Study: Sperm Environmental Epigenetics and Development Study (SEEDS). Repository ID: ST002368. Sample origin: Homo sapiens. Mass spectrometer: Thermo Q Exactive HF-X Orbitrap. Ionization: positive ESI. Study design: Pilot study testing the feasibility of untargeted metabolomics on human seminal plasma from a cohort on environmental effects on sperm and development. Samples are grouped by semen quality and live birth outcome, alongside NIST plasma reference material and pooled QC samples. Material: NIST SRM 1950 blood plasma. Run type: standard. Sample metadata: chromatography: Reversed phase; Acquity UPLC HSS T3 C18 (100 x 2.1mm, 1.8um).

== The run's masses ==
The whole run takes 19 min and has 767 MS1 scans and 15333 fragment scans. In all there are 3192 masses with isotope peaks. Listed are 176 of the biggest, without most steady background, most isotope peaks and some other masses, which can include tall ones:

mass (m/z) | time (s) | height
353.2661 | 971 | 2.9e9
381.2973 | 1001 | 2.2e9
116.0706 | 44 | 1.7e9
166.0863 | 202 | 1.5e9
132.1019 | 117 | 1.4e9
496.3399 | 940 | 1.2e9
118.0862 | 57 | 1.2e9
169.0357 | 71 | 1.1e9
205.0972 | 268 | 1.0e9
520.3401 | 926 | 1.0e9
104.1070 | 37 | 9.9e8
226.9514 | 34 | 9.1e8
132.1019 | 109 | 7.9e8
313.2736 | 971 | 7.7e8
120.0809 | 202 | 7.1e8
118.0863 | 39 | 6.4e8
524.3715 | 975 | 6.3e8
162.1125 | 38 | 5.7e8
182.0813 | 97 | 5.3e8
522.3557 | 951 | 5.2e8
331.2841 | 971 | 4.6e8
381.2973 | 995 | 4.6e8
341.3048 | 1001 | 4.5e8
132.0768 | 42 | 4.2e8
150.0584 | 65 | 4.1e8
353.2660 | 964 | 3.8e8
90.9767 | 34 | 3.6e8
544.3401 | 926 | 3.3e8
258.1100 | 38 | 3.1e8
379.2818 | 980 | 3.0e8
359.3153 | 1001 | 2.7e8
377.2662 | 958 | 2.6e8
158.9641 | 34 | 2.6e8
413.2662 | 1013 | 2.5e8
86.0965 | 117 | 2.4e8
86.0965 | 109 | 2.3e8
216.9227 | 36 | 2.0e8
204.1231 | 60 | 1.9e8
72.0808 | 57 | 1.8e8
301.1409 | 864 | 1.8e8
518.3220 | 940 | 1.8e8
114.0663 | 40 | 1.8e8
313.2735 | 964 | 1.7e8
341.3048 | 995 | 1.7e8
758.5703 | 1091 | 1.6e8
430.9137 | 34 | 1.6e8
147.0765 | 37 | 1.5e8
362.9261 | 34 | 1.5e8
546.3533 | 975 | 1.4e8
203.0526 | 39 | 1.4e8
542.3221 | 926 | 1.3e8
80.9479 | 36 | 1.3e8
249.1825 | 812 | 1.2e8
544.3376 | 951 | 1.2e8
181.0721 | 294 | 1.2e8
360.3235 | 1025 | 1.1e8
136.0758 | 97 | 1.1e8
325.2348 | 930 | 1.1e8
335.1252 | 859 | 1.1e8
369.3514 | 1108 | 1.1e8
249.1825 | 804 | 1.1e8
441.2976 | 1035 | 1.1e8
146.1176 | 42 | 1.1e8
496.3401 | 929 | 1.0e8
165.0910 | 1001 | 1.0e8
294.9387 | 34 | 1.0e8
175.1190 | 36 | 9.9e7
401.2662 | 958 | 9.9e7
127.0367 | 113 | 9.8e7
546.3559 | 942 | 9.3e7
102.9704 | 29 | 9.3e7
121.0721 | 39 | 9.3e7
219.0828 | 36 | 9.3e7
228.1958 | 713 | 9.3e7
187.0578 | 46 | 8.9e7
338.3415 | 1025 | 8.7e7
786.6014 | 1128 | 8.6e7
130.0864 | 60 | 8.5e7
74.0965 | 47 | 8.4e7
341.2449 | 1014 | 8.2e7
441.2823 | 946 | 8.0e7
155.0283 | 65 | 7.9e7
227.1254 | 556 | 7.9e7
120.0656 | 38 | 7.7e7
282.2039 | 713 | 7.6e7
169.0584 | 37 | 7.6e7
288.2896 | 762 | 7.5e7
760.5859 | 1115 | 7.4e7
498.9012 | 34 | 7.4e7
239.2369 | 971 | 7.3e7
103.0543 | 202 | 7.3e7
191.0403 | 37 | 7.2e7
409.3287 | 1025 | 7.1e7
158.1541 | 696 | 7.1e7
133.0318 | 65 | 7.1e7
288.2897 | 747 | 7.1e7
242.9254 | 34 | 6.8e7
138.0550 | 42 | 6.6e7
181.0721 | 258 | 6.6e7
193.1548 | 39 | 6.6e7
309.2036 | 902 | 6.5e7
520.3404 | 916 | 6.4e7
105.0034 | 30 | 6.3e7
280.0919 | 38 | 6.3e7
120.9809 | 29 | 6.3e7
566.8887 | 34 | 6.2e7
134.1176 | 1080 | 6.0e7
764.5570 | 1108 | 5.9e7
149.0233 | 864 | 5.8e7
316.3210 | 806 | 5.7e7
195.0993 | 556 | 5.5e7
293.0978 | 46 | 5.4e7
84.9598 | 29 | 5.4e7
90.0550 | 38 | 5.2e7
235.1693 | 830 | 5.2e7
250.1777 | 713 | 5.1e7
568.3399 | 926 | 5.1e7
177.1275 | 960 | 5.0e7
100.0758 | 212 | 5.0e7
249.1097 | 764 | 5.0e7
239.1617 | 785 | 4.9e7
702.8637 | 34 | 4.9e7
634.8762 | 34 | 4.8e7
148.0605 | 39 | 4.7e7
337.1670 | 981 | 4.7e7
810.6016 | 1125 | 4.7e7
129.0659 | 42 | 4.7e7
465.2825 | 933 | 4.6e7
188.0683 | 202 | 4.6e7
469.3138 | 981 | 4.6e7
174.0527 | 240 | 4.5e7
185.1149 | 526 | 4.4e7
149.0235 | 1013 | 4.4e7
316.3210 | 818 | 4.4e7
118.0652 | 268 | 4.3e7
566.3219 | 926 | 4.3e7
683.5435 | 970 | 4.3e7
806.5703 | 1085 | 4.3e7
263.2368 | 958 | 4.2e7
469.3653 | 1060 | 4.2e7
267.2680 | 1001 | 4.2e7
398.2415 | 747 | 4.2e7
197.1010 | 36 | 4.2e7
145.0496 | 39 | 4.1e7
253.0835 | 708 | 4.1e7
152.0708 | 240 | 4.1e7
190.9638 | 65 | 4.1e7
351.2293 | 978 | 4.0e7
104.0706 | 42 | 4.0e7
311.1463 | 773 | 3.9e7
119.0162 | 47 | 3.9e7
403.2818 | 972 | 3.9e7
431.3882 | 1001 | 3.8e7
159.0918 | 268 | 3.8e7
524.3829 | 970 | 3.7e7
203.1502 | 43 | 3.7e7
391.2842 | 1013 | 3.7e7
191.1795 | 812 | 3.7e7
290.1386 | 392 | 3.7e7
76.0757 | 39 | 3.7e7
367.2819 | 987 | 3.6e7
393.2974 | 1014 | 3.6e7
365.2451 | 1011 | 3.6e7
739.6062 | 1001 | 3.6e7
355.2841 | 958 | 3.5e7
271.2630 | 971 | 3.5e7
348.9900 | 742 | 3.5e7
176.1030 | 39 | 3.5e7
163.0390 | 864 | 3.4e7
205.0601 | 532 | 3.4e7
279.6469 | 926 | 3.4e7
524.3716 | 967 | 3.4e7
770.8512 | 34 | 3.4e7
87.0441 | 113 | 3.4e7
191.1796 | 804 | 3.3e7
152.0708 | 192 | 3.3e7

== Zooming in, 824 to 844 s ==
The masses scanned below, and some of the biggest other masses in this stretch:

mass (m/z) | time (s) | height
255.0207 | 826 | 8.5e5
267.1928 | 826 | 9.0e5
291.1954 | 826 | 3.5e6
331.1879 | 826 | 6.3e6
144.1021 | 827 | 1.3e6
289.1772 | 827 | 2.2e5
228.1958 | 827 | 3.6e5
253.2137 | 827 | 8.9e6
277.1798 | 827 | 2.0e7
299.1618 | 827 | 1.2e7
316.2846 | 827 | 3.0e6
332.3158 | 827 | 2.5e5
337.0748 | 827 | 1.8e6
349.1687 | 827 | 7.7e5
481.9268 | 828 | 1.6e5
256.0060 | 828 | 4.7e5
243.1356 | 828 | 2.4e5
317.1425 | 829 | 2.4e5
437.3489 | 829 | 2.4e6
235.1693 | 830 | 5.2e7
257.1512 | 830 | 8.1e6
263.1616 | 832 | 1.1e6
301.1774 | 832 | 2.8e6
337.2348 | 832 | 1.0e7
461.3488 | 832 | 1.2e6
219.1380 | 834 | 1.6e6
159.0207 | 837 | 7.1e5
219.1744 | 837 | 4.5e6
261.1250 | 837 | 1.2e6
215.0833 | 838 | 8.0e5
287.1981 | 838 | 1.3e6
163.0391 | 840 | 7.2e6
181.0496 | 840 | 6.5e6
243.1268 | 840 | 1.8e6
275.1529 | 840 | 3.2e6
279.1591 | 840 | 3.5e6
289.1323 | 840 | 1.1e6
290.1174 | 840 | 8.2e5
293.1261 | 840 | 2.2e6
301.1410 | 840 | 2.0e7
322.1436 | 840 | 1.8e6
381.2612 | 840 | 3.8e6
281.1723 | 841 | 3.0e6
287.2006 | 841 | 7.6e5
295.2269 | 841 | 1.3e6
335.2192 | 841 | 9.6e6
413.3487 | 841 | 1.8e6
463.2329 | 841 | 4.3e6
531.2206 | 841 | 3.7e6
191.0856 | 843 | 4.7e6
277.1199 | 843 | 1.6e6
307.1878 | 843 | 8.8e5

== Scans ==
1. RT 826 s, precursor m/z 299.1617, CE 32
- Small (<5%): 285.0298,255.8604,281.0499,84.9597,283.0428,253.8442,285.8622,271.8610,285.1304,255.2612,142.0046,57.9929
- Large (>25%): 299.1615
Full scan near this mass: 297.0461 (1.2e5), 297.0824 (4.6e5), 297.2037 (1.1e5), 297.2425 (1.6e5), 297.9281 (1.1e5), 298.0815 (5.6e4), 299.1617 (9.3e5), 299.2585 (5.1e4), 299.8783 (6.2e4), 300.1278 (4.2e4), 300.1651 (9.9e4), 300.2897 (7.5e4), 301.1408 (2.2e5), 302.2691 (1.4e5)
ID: The ion is C17H24NaO3+. This scan alone may not settle the call.

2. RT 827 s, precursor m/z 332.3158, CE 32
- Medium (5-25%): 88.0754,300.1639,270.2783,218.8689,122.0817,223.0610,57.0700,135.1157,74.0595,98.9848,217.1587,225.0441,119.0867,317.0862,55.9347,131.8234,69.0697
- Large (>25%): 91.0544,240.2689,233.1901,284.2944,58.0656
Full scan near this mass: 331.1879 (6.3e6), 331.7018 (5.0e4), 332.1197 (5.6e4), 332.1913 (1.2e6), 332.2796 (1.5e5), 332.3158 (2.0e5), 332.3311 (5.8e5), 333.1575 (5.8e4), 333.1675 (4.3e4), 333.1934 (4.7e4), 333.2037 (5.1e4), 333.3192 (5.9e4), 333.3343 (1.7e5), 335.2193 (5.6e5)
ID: By mass alone: 122.0817 C4H12NO3+, 91.0544 C7H7+, 88.0754 C4H10NO+, 69.0697 C5H9+, 58.0656 C3H8N+, 57.0700 C4H9+. The spectrum may be mixed.

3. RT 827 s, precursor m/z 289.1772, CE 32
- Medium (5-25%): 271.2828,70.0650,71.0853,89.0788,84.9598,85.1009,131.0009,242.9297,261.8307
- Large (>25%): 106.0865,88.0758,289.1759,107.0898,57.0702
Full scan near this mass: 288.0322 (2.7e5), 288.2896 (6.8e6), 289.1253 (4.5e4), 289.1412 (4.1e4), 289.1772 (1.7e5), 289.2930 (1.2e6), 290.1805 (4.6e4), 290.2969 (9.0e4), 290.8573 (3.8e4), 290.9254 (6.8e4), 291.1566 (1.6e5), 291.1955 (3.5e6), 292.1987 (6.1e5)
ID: By mass alone: 106.0865 C4H12NO2+, 88.0758 C4H10NO+, 85.1009 C6H13+, 71.0853 C5H11+, 70.0650 C4H8N+, 57.0702 C4H9+. The spectrum may be mixed.

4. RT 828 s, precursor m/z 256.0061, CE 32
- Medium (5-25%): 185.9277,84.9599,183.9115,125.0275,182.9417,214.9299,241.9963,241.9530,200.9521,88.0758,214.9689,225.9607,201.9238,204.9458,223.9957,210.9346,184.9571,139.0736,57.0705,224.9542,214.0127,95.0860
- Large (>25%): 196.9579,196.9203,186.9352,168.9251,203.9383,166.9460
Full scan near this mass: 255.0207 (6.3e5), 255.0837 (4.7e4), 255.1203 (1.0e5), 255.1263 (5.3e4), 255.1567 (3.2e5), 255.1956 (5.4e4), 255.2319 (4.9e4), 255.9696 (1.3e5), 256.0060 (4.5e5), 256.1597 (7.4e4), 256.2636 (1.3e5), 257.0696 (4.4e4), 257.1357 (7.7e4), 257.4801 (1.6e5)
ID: Reads as inorganic or metal-containing ion. Estimated probability 0.80.

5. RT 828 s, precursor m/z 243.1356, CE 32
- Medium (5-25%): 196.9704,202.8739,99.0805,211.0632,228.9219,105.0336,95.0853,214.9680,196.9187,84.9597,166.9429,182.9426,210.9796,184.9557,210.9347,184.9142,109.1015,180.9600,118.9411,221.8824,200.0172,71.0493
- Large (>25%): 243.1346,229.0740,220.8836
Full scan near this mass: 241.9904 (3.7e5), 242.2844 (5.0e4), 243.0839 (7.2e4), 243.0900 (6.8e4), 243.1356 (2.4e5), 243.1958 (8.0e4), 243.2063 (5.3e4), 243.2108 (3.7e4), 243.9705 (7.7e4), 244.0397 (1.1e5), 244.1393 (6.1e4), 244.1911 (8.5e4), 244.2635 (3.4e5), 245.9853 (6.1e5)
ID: By mass alone: 109.1015 C8H13+, 99.0805 C6H11O+, 95.0853 C7H11+, 71.0493 C4H7O+. The spectrum may be mixed.

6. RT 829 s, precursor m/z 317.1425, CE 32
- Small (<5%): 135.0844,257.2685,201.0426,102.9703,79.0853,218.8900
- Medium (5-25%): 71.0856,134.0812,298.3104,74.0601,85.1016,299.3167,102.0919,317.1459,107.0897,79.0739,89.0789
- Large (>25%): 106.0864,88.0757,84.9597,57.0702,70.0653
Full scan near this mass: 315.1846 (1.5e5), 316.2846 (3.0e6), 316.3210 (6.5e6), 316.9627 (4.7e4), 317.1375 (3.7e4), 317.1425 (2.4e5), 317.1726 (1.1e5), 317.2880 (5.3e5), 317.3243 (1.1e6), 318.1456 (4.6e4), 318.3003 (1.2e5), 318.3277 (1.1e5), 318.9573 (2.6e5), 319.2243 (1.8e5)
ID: By mass alone: 134.0812 C5H12NO3+, 106.0864 C4H12NO2+, 102.0919 C5H12NO+, 88.0757 C4H10NO+, 85.1016 C6H13+, 74.0601 C3H8NO+, 71.0856 C5H11+, 70.0653 C4H8N+, 57.0702 C4H9+. The spectrum may be mixed.

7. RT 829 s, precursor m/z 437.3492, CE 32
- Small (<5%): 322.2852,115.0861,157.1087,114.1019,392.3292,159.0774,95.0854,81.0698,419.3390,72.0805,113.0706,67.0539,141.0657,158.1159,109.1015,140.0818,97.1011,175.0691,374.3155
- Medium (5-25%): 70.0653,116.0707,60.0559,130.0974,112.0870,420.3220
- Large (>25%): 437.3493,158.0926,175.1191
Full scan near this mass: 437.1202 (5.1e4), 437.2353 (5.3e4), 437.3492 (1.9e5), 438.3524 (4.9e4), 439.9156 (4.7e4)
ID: Likely formula C24H44N4O3 ([M+H]+, ion C24H45N4O3+). Estimated probability 0.97. Likely class: Carboxylic acids and derivatives.
Assigned peaks:
  70.0653: C4H8N+
  112.0870: C5H10N3+
  116.0707: C5H10NO2+
  130.0974: C5H12N3O+
  158.0926: C6H12N3O2+
  175.1191: C6H15N4O2+
  322.2852: C19H36N3O+
  420.3220: C24H42N3O3+
  437.3493: C24H45N4O3+ (precursor)

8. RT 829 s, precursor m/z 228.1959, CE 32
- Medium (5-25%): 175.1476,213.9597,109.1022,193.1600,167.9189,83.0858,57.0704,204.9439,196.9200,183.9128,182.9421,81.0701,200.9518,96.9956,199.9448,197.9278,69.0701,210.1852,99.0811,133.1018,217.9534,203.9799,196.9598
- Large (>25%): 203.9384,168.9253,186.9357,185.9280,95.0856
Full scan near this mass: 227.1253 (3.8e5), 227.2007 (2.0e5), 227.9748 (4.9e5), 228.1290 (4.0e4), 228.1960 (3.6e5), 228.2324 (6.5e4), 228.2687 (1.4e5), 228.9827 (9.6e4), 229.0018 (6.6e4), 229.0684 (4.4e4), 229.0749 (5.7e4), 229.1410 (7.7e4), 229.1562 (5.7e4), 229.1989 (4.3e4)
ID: Ion formula probably C13H26NO2+. This spectrum alone may not be enough to confirm it. Much of the strong signal is not assigned to this ion. The spectrum may be mixed.

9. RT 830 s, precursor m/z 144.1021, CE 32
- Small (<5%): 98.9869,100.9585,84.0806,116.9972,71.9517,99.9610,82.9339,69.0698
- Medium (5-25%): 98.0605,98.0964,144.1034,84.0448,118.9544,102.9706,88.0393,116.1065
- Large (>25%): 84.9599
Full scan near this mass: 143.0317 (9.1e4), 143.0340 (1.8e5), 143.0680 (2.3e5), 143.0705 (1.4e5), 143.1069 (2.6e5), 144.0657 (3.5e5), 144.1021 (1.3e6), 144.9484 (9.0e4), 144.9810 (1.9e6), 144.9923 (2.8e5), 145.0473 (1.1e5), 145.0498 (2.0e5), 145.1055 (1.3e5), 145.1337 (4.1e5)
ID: The ion is C7H14NO2+. Much of the strong signal is not assigned to this ion.

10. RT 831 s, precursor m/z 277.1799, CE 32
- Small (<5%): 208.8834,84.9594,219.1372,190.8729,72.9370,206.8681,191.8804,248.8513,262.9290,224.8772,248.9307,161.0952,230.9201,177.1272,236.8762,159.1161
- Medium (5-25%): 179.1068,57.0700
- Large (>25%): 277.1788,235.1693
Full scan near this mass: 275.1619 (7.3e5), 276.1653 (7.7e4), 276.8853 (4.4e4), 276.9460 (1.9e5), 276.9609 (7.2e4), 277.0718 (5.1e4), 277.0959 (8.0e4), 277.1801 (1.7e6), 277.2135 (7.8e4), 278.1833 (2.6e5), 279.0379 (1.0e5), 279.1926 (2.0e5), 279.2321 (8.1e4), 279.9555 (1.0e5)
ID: Ion formula probably C17H25O3+. This scan alone may not settle the call. Estimated probability 0.81.
Assigned peaks:
  57.0700: C4H9+
  179.1068: C11H15O2+
  235.1693: C15H23O2+
  277.1788: C17H25O3+ (precursor)

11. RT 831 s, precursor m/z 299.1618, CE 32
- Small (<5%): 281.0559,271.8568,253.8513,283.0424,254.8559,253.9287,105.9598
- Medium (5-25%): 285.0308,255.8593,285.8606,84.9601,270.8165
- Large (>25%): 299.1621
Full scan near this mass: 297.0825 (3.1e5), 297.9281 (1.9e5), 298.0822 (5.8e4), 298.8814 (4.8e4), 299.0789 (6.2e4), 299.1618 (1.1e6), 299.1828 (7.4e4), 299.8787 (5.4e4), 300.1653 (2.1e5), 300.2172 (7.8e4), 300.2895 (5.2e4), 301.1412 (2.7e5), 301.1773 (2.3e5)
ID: The ion is C17H24NaO3+. This scan alone may not settle the call.

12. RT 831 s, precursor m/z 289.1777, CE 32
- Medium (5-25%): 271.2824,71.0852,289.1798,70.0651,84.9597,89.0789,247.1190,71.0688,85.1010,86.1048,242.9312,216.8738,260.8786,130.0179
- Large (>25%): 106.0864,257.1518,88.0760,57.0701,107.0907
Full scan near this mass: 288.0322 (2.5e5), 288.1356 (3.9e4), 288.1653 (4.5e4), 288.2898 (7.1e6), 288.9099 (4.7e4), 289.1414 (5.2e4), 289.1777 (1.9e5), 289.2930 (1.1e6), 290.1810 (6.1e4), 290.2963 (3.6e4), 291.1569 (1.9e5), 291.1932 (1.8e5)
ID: Mass differences fit CH4O to 257.1518. By mass alone: 106.0864 C4H12NO2+, 88.0760 C4H10NO+, 85.1010 C6H13+, 71.0852 C5H11+, 70.0651 C4H8N+, 57.0701 C4H9+. The spectrum may be mixed.

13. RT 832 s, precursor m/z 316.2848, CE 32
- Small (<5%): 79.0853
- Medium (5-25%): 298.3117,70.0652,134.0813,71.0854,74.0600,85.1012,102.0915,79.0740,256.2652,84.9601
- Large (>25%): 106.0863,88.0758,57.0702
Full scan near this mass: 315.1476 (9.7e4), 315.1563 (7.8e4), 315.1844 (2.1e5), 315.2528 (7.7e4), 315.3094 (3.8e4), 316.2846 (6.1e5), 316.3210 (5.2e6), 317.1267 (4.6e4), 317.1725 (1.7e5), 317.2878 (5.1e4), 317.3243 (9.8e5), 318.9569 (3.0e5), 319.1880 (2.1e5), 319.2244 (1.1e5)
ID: The ion is C18H38NO3+. Estimated probability 1.00.
Ranked candidates for C18H37NO3 [M+H]+:
  25% N,N-bis(2-hydroxyethyl)tetradecanamide, CCCCCCCCCCCCCC(=O)N(CCO)CCO
  75% not listed
Assigned peaks:
  57.0702: C4H9+
  70.0652: C4H8N+
  71.0854: C5H11+
  74.0600: C3H8NO+
  85.1012: C6H13+
  88.0758: C4H10NO+
  102.0915: C5H12NO+
  106.0863: C4H12NO2+
  134.0813: C5H12NO3+

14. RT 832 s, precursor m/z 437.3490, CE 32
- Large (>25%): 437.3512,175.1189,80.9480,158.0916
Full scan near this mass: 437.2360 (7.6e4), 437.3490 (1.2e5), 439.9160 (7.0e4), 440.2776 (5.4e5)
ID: Likely formula C24H44N4O3 ([M+H]+, ion C24H45N4O3+). Estimated probability 0.81.
Assigned peaks:
  158.0916: C6H12N3O2+
  175.1189: C6H15N4O2+
  437.3512: C24H45N4O3+ (precursor)

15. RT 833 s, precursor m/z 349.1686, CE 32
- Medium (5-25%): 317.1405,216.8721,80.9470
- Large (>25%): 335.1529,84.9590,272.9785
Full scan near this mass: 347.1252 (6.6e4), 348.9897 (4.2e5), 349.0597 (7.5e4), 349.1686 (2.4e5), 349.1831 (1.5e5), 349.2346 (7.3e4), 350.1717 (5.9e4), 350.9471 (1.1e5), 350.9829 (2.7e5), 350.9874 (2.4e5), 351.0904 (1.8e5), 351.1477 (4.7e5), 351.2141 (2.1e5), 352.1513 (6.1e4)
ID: Ranked ion formulas (unconfirmed): C19H26ClN2O2+ 0.91. The spectrum may be mixed.

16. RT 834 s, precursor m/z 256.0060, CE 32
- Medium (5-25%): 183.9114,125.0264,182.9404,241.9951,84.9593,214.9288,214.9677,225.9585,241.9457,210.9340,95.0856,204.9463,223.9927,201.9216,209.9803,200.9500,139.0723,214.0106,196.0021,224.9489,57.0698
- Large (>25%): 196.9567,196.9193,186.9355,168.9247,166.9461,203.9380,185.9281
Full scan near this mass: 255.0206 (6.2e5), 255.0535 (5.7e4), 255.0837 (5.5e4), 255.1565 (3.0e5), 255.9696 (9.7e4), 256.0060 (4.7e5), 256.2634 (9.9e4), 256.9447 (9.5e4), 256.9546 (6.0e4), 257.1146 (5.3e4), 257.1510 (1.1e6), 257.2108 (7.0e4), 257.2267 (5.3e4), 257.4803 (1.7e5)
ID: Reads as inorganic or metal-containing ion. Estimated probability 0.80.

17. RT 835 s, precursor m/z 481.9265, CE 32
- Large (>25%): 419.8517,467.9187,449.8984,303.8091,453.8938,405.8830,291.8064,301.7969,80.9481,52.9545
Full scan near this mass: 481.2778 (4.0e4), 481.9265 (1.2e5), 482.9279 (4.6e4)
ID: Reads as inorganic or metal-containing ion. Estimated probability 0.80.

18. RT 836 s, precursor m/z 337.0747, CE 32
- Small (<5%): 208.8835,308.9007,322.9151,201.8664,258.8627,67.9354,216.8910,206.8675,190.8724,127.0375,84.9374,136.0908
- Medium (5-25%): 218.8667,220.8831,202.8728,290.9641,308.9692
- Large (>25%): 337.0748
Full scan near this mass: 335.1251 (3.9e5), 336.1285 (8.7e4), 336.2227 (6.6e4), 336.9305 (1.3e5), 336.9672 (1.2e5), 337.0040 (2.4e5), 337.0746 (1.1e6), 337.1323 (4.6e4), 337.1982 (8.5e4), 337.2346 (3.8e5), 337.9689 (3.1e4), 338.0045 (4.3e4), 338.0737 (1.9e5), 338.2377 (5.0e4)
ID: Reads as iron adduct ion (Fe2C9H27N3O3+). Estimated probability 0.53.

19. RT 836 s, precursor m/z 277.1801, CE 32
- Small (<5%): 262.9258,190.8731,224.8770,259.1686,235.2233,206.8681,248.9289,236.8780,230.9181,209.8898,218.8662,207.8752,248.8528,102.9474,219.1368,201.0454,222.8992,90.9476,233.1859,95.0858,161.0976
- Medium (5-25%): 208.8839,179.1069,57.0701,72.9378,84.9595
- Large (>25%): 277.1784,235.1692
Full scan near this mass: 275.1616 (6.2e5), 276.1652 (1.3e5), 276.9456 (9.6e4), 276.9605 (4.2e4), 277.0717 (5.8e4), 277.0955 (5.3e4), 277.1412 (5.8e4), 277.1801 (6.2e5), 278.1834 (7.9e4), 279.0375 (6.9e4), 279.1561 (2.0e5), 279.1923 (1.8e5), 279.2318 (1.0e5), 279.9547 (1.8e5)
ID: Ranked ion formulas (unconfirmed): C17H25O3+ 0.93. Under C17H25O3+: fragments: 259.1686 C17H23O2+, 235.1692 C15H23O2+, 179.1069 C11H15O2+, 57.0701 C4H9+. Mass differences fit C2H2O to 235.1692.

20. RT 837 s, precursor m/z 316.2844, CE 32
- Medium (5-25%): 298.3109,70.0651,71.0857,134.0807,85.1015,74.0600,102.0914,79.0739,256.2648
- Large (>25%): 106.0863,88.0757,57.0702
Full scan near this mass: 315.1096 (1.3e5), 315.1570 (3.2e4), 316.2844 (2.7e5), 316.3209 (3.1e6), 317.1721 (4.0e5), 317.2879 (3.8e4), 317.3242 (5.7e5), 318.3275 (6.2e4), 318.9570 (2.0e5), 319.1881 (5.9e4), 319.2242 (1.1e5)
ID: Likely formula C18H37NO3 ([M+H]+, ion C18H38NO3+). Estimated probability 0.70. The spectrum may be mixed.
Ranked candidates for C18H37NO3 [M+H]+:
  25% N,N-bis(2-hydroxyethyl)tetradecanamide, CCCCCCCCCCCCCC(=O)N(CCO)CCO
  75% not listed
Assigned peaks:
  57.0702: C4H9+
  70.0651: C4H8N+
  71.0857: C5H11+
  74.0600: C3H8NO+
  85.1015: C6H13+
  88.0757: C4H10NO+
  102.0914: C5H12NO+
  106.0863: C4H12NO2+
  134.0807: C5H12NO3+

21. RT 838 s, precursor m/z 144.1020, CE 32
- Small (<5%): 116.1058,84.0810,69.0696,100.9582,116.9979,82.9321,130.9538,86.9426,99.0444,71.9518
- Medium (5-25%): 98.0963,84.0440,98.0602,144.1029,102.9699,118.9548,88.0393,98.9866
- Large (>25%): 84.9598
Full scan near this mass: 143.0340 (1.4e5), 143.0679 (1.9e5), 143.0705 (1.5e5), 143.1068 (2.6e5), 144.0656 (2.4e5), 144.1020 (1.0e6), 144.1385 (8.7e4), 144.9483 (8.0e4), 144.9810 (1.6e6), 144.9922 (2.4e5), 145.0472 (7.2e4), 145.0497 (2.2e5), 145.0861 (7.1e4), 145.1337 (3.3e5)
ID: The ion is C7H14NO2+. Much of the strong signal is not assigned to this ion.

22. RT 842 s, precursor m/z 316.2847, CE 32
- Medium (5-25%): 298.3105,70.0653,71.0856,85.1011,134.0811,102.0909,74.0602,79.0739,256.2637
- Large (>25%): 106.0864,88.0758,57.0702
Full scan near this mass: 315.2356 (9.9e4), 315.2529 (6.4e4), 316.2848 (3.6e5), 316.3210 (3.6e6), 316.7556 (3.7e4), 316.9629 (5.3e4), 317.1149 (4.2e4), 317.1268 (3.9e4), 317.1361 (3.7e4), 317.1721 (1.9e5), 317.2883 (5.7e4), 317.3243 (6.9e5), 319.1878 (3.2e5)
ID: Likely formula C18H37NO3 ([M+H]+, ion C18H38NO3+). Estimated probability 0.70. The spectrum may be mixed.
Ranked candidates for C18H37NO3 [M+H]+:
  25% N,N-bis(2-hydroxyethyl)tetradecanamide, CCCCCCCCCCCCCC(=O)N(CCO)CCO
  75% not listed
Assigned peaks:
  57.0702: C4H9+
  70.0653: C4H8N+
  71.0856: C5H11+
  74.0602: C3H8NO+
  85.1011: C6H13+
  88.0758: C4H10NO+
  102.0909: C5H12NO+
  106.0864: C4H12NO2+
  134.0811: C5H12NO3+
  256.2637: C16H34NO+

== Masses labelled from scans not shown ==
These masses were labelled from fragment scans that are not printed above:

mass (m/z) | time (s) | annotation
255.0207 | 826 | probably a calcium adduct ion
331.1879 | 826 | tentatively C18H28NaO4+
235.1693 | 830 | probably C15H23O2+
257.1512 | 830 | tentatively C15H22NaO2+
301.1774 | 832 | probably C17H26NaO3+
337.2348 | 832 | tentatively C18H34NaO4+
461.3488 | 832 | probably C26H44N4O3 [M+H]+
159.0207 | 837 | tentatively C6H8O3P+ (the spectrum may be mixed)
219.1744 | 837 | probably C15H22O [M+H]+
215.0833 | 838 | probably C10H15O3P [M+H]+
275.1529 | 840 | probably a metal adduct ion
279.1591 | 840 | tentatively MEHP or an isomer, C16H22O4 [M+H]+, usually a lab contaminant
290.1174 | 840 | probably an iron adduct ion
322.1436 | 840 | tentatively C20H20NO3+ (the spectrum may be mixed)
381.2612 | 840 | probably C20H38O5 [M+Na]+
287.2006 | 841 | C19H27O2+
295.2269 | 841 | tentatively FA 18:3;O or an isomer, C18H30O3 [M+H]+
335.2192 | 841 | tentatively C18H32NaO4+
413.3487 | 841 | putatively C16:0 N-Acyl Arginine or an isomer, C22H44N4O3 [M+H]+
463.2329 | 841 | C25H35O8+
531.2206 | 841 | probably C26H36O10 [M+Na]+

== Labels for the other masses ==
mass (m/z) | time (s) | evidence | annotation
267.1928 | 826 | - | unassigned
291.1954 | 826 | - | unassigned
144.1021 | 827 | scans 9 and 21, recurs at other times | probably C7H14NO2+ (the spectrum may be mixed) (perhaps background, or a peak's tail)
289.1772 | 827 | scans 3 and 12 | unassigned
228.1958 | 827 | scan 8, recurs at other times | tentatively C13H26NO2+ (the spectrum may be mixed) (perhaps background, or a peak's tail)
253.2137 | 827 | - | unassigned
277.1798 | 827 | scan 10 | tentatively C17H25O3+
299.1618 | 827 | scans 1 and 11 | probably C17H24NaO3+
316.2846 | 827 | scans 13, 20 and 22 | probably C18H37NO3 [M+H]+ (the spectrum may be mixed)
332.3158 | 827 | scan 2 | unassigned
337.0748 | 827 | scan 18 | probably an iron adduct ion
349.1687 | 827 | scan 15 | unassigned
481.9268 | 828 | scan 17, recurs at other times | probably an inorganic or metal-containing ion (perhaps background, or a peak's tail)
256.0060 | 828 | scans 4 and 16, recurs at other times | probably an inorganic or metal-containing ion (perhaps background, or a peak's tail)
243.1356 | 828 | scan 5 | unassigned
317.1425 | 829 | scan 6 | unassigned
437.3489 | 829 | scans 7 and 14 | probably C24H44N4O3 [M+H]+
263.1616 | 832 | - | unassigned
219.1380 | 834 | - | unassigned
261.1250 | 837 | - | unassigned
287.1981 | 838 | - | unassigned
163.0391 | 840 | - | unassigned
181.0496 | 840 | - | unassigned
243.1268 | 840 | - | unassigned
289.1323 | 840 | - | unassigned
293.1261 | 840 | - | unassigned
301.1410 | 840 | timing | probably [M+Na]+ of the molecule that gives 279.1591 (tentatively MEHP or an isomer), usually a lab contaminant
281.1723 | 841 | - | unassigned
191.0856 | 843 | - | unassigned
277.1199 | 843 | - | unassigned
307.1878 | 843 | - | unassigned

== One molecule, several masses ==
- At 840 s, 2 masses probably come from one molecule, tentatively MEHP or an isomer (C16H22O4), usually a lab contaminant: 279.1591 [M+H]+ and 301.1410 [M+Na]+.